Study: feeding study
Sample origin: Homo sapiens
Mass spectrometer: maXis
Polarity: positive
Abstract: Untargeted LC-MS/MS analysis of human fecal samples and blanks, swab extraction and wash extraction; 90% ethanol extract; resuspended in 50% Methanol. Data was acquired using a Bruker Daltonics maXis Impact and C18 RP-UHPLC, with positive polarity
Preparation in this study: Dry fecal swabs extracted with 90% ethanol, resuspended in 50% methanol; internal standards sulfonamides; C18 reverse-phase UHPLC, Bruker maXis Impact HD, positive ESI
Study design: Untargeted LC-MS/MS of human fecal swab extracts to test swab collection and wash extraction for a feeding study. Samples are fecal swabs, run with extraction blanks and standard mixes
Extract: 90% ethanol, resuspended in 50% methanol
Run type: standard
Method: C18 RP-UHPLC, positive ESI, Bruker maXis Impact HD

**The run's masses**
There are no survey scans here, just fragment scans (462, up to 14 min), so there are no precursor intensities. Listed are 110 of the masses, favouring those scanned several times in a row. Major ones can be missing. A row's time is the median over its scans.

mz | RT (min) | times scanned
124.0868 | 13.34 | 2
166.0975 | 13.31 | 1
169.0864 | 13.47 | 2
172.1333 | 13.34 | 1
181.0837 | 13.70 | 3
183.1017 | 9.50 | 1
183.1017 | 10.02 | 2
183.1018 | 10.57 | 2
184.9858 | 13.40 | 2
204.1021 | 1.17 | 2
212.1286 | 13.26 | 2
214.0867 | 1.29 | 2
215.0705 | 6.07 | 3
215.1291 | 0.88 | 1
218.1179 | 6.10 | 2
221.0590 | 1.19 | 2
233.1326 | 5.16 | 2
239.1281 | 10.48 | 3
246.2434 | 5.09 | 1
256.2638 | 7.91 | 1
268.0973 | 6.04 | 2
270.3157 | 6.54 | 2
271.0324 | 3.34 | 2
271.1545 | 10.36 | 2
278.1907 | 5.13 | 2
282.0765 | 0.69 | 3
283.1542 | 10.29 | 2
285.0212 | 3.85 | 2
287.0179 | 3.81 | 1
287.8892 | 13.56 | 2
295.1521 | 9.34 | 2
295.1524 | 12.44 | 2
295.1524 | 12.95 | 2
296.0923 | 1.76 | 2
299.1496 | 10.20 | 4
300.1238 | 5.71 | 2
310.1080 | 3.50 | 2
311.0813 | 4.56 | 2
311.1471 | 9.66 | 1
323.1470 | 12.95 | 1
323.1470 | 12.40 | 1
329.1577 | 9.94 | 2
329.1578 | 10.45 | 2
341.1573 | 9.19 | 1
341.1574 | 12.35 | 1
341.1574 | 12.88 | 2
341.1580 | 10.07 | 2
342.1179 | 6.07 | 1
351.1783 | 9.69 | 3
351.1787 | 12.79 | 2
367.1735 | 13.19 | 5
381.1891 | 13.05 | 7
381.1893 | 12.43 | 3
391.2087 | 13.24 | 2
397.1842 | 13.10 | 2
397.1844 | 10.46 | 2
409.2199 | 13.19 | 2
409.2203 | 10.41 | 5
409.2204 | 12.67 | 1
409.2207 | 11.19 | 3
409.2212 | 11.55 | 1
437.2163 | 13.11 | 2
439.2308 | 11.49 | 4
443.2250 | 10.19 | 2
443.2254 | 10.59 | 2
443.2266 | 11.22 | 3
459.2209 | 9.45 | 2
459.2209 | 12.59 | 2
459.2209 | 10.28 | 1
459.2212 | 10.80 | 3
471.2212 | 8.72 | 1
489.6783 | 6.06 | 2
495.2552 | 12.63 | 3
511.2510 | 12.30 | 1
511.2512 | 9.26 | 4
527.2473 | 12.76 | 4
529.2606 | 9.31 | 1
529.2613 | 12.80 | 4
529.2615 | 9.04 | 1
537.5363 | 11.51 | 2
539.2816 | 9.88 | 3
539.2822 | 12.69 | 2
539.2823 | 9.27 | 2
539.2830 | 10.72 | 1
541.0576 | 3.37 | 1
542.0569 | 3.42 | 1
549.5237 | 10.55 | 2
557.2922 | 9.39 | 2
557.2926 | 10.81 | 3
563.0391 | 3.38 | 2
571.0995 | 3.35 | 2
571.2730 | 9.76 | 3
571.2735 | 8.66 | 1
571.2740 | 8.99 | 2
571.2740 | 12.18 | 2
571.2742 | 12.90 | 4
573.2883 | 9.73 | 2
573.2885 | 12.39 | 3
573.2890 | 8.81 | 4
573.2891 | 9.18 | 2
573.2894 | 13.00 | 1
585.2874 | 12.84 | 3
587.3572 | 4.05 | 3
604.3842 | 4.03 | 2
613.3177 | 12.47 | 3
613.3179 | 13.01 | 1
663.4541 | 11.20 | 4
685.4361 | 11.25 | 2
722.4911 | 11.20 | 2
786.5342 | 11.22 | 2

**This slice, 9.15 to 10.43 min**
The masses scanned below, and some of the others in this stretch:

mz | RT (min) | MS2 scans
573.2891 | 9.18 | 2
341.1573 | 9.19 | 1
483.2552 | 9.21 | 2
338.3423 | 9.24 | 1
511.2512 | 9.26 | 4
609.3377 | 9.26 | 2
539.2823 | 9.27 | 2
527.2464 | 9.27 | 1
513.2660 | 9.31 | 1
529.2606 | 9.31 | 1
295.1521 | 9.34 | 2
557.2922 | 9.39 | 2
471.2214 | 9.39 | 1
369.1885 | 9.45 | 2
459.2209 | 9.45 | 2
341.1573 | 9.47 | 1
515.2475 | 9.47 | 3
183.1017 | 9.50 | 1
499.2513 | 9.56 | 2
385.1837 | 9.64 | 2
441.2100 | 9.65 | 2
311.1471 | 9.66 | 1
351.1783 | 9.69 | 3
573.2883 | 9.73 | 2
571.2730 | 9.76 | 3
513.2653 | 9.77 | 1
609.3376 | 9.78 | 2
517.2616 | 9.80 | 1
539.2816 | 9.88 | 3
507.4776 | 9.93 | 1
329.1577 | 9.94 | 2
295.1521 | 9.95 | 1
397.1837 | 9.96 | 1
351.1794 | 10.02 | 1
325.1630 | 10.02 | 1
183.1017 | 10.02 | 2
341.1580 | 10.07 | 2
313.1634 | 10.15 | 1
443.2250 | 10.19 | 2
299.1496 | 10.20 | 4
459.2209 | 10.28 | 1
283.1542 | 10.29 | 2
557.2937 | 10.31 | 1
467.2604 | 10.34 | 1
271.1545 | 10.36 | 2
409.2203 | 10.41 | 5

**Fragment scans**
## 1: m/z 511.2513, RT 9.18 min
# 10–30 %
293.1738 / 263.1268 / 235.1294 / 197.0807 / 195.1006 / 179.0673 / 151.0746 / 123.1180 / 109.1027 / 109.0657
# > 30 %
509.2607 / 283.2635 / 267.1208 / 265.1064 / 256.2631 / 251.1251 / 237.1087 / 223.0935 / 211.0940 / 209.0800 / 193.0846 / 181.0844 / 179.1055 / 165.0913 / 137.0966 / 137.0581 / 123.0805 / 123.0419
Small ions: 123.1180 C9H15+, 109.1027 C8H13+.

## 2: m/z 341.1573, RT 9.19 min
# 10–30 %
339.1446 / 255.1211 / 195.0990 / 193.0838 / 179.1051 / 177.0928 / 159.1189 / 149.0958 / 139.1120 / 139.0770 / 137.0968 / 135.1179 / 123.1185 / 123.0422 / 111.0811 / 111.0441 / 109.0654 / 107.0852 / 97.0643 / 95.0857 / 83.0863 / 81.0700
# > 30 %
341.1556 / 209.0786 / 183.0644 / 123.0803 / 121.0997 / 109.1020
Ion formula probably C15H26NaO7+. This spectrum alone may not be enough to confirm it. Confidence 0.65.
Annotated peaks:
  81.0700 C6H9+
  83.0863 C6H11+
  95.0857 C7H11+
  97.0643 C6H9O+
  107.0852 C8H11+
  109.0654 C7H9O+
  109.1020 C8H13+
  111.0441 C6H7O2+
  111.0811 C7H11O+
  123.1185 C9H15+
  135.1179 C10H15+
  139.0770 C8H11O2+
  139.1120 C9H15O+
  149.0958 C10H13O+
  341.1556 precursor

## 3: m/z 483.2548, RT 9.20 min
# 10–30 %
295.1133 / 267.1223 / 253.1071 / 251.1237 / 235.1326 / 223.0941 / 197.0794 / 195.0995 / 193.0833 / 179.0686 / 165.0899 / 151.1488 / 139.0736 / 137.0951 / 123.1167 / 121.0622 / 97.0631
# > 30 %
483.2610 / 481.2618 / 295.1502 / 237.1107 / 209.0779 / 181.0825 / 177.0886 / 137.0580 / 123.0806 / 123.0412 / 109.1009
Small ions: 151.1488 C11H19+.

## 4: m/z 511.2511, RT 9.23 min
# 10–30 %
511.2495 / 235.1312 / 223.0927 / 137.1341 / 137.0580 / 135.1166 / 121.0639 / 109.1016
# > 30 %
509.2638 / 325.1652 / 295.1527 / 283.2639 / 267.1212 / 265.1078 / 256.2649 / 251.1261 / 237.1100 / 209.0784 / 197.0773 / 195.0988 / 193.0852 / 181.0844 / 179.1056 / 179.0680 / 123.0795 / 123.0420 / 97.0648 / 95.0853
Small ions: 137.1341 C10H17+, 109.1016 C8H13+.

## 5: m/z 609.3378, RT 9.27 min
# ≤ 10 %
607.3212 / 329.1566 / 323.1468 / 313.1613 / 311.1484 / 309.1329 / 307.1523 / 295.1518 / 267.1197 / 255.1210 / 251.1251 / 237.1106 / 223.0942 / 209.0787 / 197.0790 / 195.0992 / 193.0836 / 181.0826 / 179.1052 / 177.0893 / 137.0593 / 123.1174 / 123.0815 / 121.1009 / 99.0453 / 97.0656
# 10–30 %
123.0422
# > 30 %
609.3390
Small ions: 123.1174 C9H15+, 99.0453 C5H7O2+. Ranked ion formulas (unconfirmed): C34H50NaO8+, score 0.10.

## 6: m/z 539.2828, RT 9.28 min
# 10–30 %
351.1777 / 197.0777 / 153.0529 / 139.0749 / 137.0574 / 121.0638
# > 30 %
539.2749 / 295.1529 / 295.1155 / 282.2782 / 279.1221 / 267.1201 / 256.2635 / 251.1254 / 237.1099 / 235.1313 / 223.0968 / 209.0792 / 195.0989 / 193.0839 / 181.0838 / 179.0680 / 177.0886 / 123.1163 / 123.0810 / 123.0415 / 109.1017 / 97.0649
Small ions: 109.1017 C8H13+.

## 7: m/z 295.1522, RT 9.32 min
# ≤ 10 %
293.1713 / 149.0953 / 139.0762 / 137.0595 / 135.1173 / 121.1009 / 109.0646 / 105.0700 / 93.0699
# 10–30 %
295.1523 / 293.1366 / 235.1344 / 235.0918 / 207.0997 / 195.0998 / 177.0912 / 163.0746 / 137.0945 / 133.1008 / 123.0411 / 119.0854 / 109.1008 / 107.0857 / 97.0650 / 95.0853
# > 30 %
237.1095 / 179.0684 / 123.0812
Ion formula probably C16H23O5+. This spectrum alone may not be enough to confirm it. Confidence 0.65.
Annotated peaks:
  93.0699 C7H9+
  95.0853 C7H11+
  97.0650 C6H9O+
  105.0700 C8H9+
  107.0857 C8H11+
  109.0646 C7H9O+
  109.1008 C8H13+
  119.0854 C9H11+
  133.1008 C10H13+
  135.1173 C10H15+
  139.0762 C8H11O2+
  149.0953 C10H13O+
  163.0746 C10H11O2+
  207.0997 C12H15O3+ (loss of C4H8O2)

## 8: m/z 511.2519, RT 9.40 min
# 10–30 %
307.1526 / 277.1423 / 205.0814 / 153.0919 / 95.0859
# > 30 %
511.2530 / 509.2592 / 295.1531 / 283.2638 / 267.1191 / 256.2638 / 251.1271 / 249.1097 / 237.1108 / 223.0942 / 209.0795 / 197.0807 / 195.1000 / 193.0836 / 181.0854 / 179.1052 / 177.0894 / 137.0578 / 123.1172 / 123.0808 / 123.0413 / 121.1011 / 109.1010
Small ions: 123.1172 C9H15+, 95.0859 C7H11+.

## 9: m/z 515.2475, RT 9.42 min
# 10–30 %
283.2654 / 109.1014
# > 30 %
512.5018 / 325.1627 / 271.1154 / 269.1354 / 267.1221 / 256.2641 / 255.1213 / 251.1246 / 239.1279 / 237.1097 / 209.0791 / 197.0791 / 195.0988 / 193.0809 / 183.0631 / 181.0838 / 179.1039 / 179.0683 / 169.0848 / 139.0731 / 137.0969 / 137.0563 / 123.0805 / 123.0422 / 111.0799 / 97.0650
Small ions: 109.1014 C8H13+.

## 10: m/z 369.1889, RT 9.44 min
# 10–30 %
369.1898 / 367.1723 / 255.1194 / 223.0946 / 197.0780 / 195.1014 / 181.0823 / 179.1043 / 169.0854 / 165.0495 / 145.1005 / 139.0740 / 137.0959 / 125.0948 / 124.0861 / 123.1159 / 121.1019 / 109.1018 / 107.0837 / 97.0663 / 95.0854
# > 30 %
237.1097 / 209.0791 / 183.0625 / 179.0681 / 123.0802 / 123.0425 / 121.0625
Ion formula probably C19H29O7+. This spectrum alone may not be enough to confirm it. Confidence 0.63.
Annotated peaks:
  95.0854 C7H11+
  97.0663 C6H9O+
  109.1018 C8H13+
  123.1159 C9H15+
  125.0948 C8H13O+
  139.0740 C8H11O2+
  145.1005 C11H13+
  169.0854 C9H13O3+
  223.0946 C12H15O4+
  369.1898 precursor

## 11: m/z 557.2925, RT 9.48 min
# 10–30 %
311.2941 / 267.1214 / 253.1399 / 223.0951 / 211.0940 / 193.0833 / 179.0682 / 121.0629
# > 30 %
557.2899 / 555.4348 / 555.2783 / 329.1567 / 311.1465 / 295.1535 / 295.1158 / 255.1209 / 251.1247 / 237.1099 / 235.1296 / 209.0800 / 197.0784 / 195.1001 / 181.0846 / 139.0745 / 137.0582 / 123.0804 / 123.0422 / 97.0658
Ranked ion formulas (unconfirmed): C26H46NaO11+, score 0.10.

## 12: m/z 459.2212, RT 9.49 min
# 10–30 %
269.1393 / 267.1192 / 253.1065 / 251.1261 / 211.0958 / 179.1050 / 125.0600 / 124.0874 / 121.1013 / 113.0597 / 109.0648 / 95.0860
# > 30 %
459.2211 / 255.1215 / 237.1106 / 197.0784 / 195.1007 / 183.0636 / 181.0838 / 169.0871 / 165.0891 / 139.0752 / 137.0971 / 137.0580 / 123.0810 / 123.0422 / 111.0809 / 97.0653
Small ions: 95.0860 C7H11+. Ranked ion formulas (unconfirmed): C20H36NaO10+, score 0.14.

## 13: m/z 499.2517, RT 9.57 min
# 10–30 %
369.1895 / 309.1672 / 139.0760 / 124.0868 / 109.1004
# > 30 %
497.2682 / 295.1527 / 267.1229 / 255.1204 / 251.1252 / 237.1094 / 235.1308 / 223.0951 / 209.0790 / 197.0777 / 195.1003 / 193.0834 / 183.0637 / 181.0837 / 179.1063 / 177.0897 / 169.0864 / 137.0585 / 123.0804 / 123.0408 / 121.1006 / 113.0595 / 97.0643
Ranked ion formulas (unconfirmed): C23H40NaO10+, score 0.10.

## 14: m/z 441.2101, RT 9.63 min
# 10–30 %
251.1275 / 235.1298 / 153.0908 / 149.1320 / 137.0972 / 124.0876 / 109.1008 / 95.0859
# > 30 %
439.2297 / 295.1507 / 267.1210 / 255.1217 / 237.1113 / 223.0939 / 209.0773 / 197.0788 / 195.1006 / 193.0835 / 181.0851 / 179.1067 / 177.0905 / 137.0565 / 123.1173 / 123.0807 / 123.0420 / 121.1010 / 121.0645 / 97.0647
Small ions: 123.1173 C9H15+, 95.0859 C7H11+. Ranked ion formulas (unconfirmed): C20H34NaO9+, score 0.11.

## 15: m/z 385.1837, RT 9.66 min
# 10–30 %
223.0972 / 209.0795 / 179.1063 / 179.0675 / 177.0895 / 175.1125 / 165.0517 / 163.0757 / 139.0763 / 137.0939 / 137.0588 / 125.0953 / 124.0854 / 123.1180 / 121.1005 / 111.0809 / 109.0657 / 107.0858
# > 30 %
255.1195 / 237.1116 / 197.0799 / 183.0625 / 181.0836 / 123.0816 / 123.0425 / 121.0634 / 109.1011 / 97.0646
Small ions: 123.1180 C9H15+, 107.0858 C8H11+. Ranked ion formulas (unconfirmed): C17H30NaO8+, score 0.15. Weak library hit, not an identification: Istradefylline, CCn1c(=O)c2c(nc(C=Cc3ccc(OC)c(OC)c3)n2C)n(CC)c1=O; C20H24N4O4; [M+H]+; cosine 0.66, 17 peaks.

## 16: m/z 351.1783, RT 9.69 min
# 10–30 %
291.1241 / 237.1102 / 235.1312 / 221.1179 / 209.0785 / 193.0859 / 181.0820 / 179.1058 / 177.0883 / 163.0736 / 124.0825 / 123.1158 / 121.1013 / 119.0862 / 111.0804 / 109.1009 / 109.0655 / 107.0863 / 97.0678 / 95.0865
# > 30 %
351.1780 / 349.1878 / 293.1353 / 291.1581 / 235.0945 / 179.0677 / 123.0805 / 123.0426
Ion formula probably C17H28NaO6+. This spectrum alone may not be enough to confirm it. Confidence 0.71.
Annotated peaks:
  95.0865 C7H11+
  107.0863 C8H11+
  109.0655 C7H9O+
  109.1009 C8H13+
  111.0804 C7H11O+
  119.0862 C9H11+
  221.1179 C13H17O3+
  235.0945 C11H16NaO4+
  351.1780 precursor

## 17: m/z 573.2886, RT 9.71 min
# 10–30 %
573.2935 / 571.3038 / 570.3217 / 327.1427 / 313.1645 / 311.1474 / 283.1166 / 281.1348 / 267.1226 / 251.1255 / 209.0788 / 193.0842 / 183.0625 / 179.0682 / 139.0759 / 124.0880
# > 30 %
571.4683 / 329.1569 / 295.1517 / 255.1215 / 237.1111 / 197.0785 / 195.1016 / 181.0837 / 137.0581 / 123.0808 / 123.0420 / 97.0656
Ranked ion formulas (unconfirmed): C26H46NaO12+, score 0.09.

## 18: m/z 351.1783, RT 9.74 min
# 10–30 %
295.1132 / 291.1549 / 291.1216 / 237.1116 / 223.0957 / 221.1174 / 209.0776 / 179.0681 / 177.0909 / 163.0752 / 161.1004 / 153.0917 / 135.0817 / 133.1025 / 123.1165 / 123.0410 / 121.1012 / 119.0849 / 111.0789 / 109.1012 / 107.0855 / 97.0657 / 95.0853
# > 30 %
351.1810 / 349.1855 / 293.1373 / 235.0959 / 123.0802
Ion formula probably C17H28NaO6+. This spectrum alone may not be enough to confirm it. Confidence 0.70.
Annotated peaks:
  95.0853 C7H11+
  97.0657 C6H9O+
  107.0855 C8H11+
  109.1012 C8H13+
  119.0849 C9H11+
  123.1165 C9H15+
  133.1025 C10H13+
  135.0817 C9H11O+
  153.0917 C9H13O2+
  163.0752 C10H11O2+
  221.1174 C13H17O3+
  235.0959 C11H16NaO4+
  291.1216 C14H20NaO5+ (loss of C3H8O)
  291.1549 C15H24NaO4+ (loss of C2H4O2)
  295.1132 C13H20NaO6+ (loss of C4H8)
  351.1810 precursor

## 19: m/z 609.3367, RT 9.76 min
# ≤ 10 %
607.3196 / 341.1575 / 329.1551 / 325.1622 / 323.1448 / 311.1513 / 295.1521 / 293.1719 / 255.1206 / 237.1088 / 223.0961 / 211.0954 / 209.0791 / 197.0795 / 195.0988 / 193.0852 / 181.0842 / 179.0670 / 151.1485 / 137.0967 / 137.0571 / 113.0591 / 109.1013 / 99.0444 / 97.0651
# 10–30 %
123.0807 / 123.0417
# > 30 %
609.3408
Small ions: 151.1485 C11H19+.

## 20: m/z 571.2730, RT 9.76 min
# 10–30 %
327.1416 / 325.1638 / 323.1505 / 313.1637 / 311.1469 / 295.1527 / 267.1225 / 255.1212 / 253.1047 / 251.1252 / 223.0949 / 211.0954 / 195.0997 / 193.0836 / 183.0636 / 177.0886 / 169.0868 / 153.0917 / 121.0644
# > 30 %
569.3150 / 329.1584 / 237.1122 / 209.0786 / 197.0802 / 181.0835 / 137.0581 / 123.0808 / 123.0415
No annotation.

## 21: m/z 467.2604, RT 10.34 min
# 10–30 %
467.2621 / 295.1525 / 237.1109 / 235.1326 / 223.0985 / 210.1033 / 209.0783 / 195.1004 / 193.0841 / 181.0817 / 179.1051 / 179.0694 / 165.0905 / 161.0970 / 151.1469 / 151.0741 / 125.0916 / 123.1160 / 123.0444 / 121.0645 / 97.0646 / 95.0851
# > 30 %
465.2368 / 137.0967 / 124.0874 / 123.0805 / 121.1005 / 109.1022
Small ions: 109.1022 C8H13+.

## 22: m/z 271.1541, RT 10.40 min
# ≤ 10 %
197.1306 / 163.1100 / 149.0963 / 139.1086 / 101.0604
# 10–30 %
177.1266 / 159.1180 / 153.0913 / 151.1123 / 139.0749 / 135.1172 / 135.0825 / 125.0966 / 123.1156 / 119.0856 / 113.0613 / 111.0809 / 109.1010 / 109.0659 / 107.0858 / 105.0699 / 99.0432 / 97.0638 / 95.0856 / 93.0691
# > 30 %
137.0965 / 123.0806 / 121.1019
Ion formula C14H23O5+; adduct and structure open. Confidence 0.97.
Annotated peaks:
  93.0691 C7H9+
  95.0856 C7H11+
  97.0638 C6H9O+
  99.0432 C5H7O2+
  101.0604 C5H9O2+
  105.0699 C8H9+
  107.0858 C8H11+
  109.0659 C7H9O+
  109.1010 C8H13+
  111.0809 C7H11O+
  113.0613 C6H9O2+
  119.0856 C9H11+
  123.1156 C9H15+
  125.0966 C8H13O+
  135.1172 C10H15+
  139.0749 C8H11O2+
  149.0963 C10H13O+
  151.1123 C10H15O+
  153.0913 C9H13O2+
  159.1180 C12H15+
  177.1266 C12H17O+ (loss of C2H6O4)

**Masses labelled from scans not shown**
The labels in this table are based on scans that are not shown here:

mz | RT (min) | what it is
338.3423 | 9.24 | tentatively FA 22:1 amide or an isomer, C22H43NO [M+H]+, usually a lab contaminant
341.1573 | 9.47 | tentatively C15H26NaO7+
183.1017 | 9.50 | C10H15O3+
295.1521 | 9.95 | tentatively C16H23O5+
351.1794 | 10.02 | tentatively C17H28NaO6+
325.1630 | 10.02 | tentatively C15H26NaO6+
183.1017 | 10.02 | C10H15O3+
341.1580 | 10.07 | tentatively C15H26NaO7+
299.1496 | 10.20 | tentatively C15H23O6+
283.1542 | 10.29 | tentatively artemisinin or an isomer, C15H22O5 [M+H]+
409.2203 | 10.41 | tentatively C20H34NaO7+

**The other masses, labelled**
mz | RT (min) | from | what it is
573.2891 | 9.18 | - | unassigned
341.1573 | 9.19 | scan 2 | tentatively C15H26NaO7+
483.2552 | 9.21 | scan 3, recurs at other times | unassigned (perhaps background, or a peak's tail)
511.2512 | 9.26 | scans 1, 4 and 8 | unassigned
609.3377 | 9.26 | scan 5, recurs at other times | unassigned (perhaps background, or a peak's tail)
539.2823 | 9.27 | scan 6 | unassigned
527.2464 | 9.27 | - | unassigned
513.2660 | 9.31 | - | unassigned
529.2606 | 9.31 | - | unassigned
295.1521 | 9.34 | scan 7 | tentatively C16H23O5+
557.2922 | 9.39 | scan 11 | unassigned
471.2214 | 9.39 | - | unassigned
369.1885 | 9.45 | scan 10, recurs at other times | tentatively C19H29O7+ (perhaps background, or a peak's tail)
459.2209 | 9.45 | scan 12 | unassigned
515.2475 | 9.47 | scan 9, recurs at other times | unassigned (perhaps background, or a peak's tail)
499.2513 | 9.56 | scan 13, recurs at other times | unassigned (perhaps background, or a peak's tail)
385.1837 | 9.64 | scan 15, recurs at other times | unassigned (perhaps background, or a peak's tail)
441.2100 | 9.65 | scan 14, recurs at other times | unassigned (perhaps background, or a peak's tail)
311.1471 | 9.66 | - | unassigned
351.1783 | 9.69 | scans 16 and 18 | tentatively C17H28NaO6+
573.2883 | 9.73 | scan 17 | unassigned
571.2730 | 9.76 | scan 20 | unassigned
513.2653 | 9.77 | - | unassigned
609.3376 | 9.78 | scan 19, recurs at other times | unassigned (perhaps background, or a peak's tail)
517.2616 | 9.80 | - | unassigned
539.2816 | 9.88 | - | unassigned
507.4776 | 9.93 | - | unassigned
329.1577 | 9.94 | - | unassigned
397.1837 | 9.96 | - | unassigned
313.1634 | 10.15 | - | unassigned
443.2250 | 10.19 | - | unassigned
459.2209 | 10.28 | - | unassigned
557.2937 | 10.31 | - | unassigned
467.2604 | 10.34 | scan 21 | unassigned
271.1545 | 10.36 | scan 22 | C14H23O5+